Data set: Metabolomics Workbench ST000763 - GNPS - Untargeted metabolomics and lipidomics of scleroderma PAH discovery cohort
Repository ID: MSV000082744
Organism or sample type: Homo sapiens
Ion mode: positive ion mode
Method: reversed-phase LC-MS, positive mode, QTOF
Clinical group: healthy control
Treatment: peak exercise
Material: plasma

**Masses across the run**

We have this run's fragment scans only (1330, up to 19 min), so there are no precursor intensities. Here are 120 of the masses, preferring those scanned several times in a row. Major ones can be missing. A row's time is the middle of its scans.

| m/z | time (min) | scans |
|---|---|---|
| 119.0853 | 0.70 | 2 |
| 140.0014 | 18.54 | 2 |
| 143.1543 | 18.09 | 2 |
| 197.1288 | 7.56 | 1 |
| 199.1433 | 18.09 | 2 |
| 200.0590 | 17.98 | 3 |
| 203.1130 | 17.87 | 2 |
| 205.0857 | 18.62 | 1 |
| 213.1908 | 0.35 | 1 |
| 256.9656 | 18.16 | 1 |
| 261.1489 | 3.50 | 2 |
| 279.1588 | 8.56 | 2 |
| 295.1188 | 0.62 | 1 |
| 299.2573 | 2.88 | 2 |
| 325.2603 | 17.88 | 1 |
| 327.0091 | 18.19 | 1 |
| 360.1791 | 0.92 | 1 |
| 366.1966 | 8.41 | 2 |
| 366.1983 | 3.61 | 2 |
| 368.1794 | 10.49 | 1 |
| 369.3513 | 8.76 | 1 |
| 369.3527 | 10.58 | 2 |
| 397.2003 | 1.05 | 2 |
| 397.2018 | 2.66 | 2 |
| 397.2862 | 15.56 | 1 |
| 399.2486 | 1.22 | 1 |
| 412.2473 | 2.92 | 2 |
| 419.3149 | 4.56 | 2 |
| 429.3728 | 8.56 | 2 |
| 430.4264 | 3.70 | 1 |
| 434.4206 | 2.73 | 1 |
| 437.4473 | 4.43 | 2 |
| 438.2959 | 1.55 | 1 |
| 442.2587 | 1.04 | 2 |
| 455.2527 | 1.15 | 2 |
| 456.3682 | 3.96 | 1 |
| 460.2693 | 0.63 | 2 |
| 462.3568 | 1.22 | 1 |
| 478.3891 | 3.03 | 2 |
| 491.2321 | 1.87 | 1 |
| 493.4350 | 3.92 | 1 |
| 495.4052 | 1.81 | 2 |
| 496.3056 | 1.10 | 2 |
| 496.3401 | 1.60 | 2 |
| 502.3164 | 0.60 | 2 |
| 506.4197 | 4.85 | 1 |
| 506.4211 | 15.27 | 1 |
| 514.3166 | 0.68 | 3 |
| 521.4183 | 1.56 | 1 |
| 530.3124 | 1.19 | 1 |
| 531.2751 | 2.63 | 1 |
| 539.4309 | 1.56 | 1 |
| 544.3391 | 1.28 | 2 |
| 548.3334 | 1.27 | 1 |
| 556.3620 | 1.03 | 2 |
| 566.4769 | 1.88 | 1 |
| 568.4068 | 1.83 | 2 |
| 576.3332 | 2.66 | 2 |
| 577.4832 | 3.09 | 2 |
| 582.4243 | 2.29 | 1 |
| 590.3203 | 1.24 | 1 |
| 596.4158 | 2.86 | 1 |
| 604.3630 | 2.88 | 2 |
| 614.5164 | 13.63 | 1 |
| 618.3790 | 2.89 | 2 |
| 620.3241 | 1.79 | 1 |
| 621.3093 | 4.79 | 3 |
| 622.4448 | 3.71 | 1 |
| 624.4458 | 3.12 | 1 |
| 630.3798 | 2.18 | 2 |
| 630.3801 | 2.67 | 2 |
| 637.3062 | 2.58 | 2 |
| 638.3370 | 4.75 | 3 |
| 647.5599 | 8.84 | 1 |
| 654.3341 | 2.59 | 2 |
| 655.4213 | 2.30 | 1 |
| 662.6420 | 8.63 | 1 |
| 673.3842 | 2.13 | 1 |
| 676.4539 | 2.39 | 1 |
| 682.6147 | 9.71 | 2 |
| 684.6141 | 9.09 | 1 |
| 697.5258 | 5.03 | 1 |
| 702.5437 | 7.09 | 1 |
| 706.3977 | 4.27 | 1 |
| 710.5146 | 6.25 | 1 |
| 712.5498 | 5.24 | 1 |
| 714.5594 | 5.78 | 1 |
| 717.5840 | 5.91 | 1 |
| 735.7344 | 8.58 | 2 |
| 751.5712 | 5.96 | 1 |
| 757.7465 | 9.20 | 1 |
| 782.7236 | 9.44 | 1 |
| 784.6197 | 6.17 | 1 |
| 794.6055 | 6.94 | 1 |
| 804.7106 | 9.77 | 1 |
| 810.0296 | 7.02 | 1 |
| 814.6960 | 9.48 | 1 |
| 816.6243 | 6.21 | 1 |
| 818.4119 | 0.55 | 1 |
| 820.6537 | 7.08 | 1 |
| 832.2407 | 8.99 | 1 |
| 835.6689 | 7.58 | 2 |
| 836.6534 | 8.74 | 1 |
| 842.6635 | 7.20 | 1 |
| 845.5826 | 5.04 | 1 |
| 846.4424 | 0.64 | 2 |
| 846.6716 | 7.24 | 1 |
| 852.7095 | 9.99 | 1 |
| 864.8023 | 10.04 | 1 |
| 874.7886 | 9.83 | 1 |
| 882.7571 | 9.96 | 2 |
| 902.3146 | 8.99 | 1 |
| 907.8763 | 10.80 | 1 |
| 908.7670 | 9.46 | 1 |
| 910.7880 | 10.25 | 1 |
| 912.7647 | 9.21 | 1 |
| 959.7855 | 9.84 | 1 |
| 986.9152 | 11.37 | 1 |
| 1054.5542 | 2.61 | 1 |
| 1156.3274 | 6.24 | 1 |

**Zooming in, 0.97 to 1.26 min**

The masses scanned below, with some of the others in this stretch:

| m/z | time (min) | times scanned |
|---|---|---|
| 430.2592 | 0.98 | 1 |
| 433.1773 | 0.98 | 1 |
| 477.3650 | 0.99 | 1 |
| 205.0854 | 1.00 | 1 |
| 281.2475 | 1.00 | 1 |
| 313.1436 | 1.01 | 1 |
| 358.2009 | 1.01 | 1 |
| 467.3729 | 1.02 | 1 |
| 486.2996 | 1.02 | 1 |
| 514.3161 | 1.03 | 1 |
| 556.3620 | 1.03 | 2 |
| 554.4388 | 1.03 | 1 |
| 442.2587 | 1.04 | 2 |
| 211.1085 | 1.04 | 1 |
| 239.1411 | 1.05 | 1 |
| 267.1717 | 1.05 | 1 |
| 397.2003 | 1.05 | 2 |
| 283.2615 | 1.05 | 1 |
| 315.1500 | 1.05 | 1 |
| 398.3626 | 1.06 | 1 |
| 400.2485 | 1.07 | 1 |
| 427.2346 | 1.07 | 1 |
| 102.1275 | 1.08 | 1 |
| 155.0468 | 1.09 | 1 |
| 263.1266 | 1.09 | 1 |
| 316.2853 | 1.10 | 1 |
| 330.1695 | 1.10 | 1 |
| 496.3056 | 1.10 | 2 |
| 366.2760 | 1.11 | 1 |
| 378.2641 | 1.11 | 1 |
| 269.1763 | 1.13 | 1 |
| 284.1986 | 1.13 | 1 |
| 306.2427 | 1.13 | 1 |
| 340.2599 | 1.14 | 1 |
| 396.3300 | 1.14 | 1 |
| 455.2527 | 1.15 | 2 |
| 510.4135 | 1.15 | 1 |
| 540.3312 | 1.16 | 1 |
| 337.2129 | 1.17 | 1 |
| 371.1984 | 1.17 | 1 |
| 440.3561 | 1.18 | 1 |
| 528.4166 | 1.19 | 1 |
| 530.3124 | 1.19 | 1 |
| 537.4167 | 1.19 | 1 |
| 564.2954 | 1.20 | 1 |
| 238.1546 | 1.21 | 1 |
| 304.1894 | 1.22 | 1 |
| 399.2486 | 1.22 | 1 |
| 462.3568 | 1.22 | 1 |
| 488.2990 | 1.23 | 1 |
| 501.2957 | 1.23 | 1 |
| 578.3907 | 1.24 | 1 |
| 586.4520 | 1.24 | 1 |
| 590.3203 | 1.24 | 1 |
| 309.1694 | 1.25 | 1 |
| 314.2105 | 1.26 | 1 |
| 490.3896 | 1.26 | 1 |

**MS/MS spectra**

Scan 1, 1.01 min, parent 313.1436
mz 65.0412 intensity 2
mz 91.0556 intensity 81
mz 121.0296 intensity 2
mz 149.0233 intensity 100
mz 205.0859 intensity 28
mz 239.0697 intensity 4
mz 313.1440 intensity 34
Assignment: [M+H]+ of C19H20O4; probably Benzyl butyl phthalate, CCCCOC(=O)c1ccccc1C(=O)OCc1ccccc1 or a near isomer. Estimated probability 0.81.
Candidates for C19H20O4 [M+H]+, with the chance of each: Benzyl butyl phthalate, CCCCOC(=O)c1ccccc1C(=O)OCc1ccccc1 (0.45); something else (0.55)
Peaks: 149.0233 C8H5O3+; 205.0859 C12H13O3+; 313.1440 C19H21O4+ precursor

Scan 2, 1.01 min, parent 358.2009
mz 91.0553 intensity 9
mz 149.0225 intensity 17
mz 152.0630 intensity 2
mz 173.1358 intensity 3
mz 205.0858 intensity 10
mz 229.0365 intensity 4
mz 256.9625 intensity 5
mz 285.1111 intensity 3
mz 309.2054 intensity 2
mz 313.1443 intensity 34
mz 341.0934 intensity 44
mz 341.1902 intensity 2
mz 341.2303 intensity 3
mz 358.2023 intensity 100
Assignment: Mass differences fit C2H7N to 313.1443. Fragments with one fitting formula: 91.0553 C7H7+. Possible markers: 91.0553 (benzyl or tropylium). Formula: undetermined. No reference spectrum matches.

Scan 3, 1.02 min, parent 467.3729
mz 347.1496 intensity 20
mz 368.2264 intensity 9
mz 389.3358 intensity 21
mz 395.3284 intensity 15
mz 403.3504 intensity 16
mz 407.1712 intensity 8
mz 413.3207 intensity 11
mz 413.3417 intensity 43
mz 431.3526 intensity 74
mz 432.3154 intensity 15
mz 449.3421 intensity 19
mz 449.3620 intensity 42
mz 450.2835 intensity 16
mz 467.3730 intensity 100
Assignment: Ion formula probably C28H51O5+. Estimated probability 0.80.
Peaks: 413.3417 C28H45O2+ (3 H2O lost); 431.3526 C28H47O3+ (2 H2O lost); 449.3620 C28H49O4+ (H2O lost); 467.3730 C28H51O5+ precursor

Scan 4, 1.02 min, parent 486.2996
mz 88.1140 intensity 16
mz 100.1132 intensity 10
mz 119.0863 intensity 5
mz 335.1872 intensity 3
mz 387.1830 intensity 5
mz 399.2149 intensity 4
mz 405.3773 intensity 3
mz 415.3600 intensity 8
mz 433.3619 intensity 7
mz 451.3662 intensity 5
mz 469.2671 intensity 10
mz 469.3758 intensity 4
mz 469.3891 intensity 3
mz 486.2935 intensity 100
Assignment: Fragments with one fitting formula: 119.0863 C9H11+, 100.1132 C6H14N+. Formula: undetermined. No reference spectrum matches.

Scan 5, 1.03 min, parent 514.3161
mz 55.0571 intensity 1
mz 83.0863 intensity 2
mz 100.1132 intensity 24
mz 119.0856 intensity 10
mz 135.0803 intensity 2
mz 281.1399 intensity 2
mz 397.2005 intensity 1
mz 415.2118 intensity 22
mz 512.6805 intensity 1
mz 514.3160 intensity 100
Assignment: Ranked ion formulas (unconfirmed): C30H44NO6+, score 0.54. Assuming C30H44NO6+: peaks explained: 415.2118 C24H31O6+, 281.1399 C15H21O5+, 135.0803 C9H11O+, 119.0856 C9H11+, 100.1132 C6H14N+, 83.0863 C6H11+. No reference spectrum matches.

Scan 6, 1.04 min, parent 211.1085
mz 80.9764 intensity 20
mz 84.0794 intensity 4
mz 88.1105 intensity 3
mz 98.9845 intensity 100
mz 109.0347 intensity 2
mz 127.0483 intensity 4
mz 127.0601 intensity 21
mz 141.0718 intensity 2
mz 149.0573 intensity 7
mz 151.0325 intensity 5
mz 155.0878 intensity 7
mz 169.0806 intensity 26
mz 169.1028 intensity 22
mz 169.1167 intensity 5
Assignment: C8H20O4P+; most likely C8H19O4P as [M+H]+. No structure assigned. Estimated probability 0.85. Likely class: Organic phosphoric acids and derivatives. This scan alone may not settle the call.
Candidates for C8H19O4P [M+H]+, with the chance of each: Di-n-butyl phosphate, CCCCOP(=O)(O)OCCCC (0.35); butyl 2-methylpropyl hydrogen phosphate, CCCCOP(=O)(O)OCC(C)C (0.04); Octyl dihydrogen phosphate, CCCCCCCCOP(=O)(O)O (0.03); something else (0.58)
Peaks: 98.9845 H4O4P+

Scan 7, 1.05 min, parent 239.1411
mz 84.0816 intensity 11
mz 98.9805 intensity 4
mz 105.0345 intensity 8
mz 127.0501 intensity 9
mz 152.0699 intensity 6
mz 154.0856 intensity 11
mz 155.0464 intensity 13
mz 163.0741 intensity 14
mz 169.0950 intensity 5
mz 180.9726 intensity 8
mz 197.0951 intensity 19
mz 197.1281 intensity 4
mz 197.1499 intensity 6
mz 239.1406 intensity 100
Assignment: Mass differences fit C3H6 to 197.0951. Fragments with one fitting formula: 84.0816 C5H10N+. Possible markers: 84.0816 (lysine or pipecolate immonium). Formula: undetermined. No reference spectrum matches.

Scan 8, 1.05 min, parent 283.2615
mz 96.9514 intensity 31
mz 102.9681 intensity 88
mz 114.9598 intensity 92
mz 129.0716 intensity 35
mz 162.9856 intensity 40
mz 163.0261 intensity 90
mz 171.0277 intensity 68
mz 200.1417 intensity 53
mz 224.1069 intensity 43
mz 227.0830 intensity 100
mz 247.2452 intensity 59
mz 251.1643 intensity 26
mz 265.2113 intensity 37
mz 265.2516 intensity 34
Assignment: Ion formula probably C18H35O2+. This scan alone may not settle the call. Some main peaks are unassigned, so the spectrum may be mixed.

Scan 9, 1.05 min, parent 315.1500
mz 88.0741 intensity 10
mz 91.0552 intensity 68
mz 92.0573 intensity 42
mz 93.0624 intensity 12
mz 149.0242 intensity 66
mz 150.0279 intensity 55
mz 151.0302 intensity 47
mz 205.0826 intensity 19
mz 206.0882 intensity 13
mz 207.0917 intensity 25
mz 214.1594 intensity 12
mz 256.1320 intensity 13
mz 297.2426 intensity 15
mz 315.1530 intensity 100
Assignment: Ion formula probably C19H21O4+. The selected precursor is its M+2 isotope peak.

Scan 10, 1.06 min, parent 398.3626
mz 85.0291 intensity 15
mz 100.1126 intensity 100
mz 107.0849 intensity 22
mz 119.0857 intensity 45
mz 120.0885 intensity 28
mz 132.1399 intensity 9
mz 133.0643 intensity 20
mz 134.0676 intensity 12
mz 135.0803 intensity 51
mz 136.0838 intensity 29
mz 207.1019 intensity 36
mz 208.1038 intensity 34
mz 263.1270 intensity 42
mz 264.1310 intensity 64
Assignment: Ion formula C24H48NO3+; adduct and structure open. This scan alone may not settle the call. Estimated probability 0.93.
Peaks: 85.0291 C4H5O2+; 100.1126 C6H14N+; 107.0849 C8H11+; 119.0857 C9H11+; 133.0643 C9H9O+; 135.0803 C9H11O+

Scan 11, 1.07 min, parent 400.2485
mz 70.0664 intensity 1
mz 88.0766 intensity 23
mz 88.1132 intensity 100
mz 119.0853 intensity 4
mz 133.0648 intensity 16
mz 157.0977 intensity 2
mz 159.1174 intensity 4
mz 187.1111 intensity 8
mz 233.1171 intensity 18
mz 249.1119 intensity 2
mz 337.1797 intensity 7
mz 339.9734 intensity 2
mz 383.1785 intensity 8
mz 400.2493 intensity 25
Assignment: Ion formula probably C22H35NNaO4+. This ion alone may not settle the call. Estimated probability 0.74.
Peaks: 88.0766 C4H10NO+; 88.1132 C5H14N+; 133.0648 C9H9O+; 187.1111 C13H15O+; 233.1171 C14H17O3+; 400.2493 C22H35NNaO4+ precursor

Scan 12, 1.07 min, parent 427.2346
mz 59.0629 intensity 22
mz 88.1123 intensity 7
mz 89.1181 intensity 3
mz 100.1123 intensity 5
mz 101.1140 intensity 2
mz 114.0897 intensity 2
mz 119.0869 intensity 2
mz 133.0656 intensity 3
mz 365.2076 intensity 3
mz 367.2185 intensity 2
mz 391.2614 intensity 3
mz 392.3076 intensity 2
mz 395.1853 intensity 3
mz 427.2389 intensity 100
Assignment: Fragments with one fitting formula: 100.1123 C6H14N+, 88.1123 C5H14N+. Formula: undetermined. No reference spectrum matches.

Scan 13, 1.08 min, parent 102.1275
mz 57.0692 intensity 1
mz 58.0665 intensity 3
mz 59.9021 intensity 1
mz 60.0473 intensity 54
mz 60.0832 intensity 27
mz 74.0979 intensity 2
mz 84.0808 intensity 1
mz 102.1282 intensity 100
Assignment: Ion formula probably C6H16N+.

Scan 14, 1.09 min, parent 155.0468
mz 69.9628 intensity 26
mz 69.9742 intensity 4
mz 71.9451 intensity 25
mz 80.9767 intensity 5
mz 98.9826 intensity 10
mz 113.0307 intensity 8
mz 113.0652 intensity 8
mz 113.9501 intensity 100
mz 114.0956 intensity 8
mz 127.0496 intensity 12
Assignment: Likely inorganic or metal-containing ion. Estimated probability 0.80.

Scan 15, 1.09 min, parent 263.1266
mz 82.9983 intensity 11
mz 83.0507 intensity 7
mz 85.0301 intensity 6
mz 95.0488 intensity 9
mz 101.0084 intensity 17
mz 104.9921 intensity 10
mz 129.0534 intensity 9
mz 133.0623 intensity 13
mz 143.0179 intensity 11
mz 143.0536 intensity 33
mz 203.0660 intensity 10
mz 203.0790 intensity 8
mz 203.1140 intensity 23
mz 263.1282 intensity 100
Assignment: Ion formula probably C15H19O4+. This scan alone may not settle the call.

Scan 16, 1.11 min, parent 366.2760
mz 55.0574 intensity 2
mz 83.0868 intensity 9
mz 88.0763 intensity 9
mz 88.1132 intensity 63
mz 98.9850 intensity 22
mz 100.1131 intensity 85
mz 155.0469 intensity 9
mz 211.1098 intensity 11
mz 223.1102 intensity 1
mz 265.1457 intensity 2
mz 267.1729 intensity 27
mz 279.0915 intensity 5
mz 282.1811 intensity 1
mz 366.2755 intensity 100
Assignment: Ion formula probably C18H41NO4P+. Estimated probability 0.69. Likely class: Organic phosphoric acids and derivatives.
Peaks: 88.0763 C4H10NO+; 88.1132 C5H14N+; 98.9850 H4O4P+; 100.1131 C6H14N+; 155.0469 C4H12O4P+; 211.1098 C8H20O4P+; 267.1729 C12H28O4P+ (C6H13N lost); 366.2755 C18H41NO4P+ precursor

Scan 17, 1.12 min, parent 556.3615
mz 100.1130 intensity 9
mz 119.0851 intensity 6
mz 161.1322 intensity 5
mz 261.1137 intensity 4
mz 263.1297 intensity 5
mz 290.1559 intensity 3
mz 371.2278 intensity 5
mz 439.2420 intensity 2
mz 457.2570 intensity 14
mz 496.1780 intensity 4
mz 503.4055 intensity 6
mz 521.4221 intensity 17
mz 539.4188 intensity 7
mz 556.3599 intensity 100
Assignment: Fragments with one fitting formula: 161.1322 C12H17+, 119.0851 C9H11+, 100.1130 C6H14N+. Formula: undetermined. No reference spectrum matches.

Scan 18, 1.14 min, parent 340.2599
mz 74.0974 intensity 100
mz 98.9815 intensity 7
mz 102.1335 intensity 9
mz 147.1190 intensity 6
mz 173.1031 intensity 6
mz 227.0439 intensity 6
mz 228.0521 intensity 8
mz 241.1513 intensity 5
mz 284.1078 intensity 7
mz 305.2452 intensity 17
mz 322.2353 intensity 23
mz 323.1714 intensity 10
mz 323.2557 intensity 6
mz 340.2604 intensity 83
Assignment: Fragments with one fitting formula: 74.0974 C4H12N+. Formula: undetermined. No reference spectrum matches.

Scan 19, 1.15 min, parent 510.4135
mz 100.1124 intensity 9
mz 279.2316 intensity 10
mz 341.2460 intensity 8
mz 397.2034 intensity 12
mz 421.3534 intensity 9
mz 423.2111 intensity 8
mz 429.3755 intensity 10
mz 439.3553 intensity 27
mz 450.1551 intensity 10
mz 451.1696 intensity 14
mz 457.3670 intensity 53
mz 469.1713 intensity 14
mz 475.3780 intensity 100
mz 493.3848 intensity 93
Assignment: Mass differences fit NH3 to 493.3848, H2O + NH3 to 475.3780. Fragments with one fitting formula: 100.1124 C6H14N+. Formula: undetermined. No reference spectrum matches.

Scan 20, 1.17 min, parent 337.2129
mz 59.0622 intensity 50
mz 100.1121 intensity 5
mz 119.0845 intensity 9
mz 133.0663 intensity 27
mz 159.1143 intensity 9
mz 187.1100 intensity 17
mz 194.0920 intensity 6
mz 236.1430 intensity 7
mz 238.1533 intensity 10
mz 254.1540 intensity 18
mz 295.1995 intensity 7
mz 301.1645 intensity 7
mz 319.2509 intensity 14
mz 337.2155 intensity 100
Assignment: Fragments with one fitting formula: 100.1121 C6H14N+. Formula: undetermined. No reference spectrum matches.

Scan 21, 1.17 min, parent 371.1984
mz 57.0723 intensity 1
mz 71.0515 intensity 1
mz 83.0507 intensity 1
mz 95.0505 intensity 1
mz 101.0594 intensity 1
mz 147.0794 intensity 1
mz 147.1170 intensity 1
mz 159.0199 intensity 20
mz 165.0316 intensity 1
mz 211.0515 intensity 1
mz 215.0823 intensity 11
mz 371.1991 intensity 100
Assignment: Likely metal adduct ion. Estimated probability 0.51.

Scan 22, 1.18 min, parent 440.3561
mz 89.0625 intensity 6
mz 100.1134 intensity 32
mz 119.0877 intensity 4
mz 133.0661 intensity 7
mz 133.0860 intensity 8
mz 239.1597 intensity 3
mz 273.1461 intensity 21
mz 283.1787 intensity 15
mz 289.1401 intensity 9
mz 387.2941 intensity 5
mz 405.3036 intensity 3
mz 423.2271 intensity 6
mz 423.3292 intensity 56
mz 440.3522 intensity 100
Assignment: Mass differences fit NH3 to 423.3292. Formula: undetermined. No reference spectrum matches.

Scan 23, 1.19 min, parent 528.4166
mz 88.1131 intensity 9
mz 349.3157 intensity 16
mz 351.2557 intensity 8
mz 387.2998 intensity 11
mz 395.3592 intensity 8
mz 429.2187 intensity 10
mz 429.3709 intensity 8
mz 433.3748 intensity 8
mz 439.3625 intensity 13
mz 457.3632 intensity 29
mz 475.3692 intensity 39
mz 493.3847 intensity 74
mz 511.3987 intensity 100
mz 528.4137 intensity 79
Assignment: Fragments with one fitting formula: 88.1131 C5H14N+. Formula: undetermined. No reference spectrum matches.

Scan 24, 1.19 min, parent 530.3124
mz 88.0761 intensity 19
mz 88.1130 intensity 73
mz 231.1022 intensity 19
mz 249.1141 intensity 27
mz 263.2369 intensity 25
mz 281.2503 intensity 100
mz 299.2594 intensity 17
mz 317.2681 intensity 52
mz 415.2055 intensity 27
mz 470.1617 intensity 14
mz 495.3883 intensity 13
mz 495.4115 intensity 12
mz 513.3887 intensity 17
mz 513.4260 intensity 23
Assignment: Fragments with one fitting formula: 88.1130 C5H14N+, 88.0761 C4H10NO+. Formula: undetermined. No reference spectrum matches.

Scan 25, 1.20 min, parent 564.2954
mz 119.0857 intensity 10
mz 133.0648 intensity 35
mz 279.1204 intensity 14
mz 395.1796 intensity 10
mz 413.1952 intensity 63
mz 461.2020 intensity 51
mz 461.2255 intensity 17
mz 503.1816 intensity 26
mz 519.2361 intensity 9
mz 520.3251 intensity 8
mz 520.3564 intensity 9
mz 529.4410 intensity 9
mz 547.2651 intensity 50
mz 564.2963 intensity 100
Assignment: Ion formula probably C33H42NO7+. This scan alone may not settle the call.

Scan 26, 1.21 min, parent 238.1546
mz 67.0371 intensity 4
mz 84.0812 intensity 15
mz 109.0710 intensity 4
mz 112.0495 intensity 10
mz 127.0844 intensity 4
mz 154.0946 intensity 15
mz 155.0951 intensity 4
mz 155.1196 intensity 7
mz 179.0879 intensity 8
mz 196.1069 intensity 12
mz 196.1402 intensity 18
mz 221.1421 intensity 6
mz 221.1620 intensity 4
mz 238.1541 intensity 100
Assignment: Mass differences fit C3H6 to 196.1069. Fragments with one fitting formula: 84.0812 C5H10N+. Possible markers: 84.0812 (lysine or pipecolate immonium). Formula: undetermined. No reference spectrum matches.

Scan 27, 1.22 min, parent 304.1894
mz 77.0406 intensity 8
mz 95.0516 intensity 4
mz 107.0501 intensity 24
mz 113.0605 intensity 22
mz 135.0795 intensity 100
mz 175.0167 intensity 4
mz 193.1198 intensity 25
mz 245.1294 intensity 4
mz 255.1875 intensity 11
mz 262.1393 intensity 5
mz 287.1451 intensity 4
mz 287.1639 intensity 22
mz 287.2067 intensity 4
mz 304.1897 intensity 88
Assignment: Ion formula C18H26NO3+; adduct and structure open. This scan alone may not settle the call.

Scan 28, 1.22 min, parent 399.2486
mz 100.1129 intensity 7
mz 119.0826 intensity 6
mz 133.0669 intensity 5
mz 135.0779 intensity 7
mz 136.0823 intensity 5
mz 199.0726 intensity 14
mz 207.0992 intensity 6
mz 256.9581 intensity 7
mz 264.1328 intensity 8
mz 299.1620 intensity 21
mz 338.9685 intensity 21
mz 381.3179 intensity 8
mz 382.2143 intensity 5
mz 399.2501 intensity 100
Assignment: Ion formula C18H40O7P+; adduct and structure open. This scan alone may not settle the call.

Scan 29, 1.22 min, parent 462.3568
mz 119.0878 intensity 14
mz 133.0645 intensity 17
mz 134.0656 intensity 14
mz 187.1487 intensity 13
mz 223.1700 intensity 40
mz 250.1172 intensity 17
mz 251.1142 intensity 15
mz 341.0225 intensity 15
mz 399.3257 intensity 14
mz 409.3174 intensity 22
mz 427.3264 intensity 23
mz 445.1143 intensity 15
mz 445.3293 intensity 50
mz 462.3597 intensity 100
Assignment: Ion formula probably C28H48NO4+.

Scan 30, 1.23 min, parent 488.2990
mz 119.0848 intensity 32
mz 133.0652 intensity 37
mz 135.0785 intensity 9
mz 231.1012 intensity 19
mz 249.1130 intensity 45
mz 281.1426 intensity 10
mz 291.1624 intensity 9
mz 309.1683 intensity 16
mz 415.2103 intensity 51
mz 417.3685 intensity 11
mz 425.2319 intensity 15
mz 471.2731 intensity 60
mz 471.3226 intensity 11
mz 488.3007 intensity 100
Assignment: Ion formula probably C28H42NO6+. Estimated probability 0.89.
Peaks: 119.0848 C9H11+; 133.0652 C9H9O+; 231.1012 C14H15O3+; 249.1130 C14H17O4+; 281.1426 C18H19NO2+•; 309.1683 C17H25O5+; 415.2103 C24H31O6+ (C4H11N lost); 425.2319 C26H33O5+; 471.2731 C28H39O6+ (NH3 lost); 488.3007 C28H42NO6+ precursor

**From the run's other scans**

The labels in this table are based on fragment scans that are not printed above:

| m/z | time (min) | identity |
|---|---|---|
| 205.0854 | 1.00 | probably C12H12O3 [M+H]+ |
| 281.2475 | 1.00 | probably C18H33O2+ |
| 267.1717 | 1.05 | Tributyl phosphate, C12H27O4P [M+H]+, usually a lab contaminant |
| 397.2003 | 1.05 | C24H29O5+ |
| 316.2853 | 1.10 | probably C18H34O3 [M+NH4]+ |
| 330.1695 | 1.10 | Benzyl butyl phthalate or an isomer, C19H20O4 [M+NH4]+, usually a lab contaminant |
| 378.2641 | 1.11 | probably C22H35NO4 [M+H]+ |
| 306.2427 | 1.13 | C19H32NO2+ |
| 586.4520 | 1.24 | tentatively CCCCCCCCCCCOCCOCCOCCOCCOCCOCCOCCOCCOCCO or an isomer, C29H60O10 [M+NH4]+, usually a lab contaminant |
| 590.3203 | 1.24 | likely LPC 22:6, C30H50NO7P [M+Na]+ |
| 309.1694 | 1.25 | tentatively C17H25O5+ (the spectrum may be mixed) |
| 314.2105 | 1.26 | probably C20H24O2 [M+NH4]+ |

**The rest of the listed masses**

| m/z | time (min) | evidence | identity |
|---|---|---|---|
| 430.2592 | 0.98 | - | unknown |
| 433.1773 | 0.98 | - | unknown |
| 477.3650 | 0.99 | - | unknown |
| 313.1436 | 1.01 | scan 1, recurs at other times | likely Benzyl butyl phthalate or an isomer, C19H20O4 [M+H]+, usually a lab contaminant (perhaps background, or a peak's tail) |
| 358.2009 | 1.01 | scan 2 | unknown |
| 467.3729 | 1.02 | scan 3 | tentatively C28H51O5+ |
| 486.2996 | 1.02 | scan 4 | unknown |
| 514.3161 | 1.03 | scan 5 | unknown |
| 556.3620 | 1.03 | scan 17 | unknown |
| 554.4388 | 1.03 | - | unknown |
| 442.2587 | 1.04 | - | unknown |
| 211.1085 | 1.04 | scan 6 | probably C8H19O4P [M+H]+ |
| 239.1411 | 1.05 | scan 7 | unknown |
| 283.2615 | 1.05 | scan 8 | tentatively C18H35O2+ (the spectrum may be mixed) |
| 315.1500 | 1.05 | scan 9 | perhaps an isotope peak of C19H21O4+ |
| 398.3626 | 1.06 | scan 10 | probably C24H48NO3+ |
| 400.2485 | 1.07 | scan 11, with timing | probably [M+Na]+ of the molecule that gives 378.2641 (C22H35NO4) |
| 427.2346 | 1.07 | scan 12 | unknown |
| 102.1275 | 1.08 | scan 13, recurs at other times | tentatively C6H16N+ (perhaps background, or a peak's tail) |
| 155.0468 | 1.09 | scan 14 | probably an inorganic or metal-containing ion |
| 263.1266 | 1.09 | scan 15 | tentatively C15H19O4+ |
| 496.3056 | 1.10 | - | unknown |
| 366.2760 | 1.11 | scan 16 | tentatively C18H41NO4P+ |
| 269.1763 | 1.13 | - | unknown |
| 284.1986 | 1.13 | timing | probably [M+NH4]+ of the molecule that gives 267.1717 (Tributyl phosphate), usually a lab contaminant |
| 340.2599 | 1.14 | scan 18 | unknown |
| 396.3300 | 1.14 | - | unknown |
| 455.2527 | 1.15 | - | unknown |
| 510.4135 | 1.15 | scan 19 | unknown |
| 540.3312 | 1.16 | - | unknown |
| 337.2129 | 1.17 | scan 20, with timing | probably [M+K]+ of the molecule that gives 316.2853 (C18H34O3) |
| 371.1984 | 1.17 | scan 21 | probably a metal adduct ion |
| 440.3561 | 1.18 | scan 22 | unknown |
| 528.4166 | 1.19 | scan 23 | unknown |
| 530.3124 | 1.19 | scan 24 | unknown |
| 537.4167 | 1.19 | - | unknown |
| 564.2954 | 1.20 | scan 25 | tentatively C33H42NO7+ |
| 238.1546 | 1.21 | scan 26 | unknown |
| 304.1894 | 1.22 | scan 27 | probably C18H26NO3+ |
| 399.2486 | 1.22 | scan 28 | probably C18H40O7P+ |
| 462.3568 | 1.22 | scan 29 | tentatively C28H48NO4+ |
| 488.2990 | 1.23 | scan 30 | tentatively C28H42NO6+ |
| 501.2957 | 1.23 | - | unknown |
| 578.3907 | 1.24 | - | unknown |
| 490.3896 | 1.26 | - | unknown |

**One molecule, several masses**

- At 1.05 min, 2 masses probably come from one molecule, Tributyl phosphate (C12H27O4P), usually a lab contaminant: 267.1717 [M+H]+ and 284.1986 [M+NH4]+.
- At 1.10 min, 2 masses probably come from one molecule, C18H34O3: 316.2853 [M+NH4]+ and 337.2129 [M+K]+.
- At 1.11 min, 2 masses probably come from one molecule, C22H35NO4: 378.2641 [M+H]+ and 400.2485 [M+Na]+.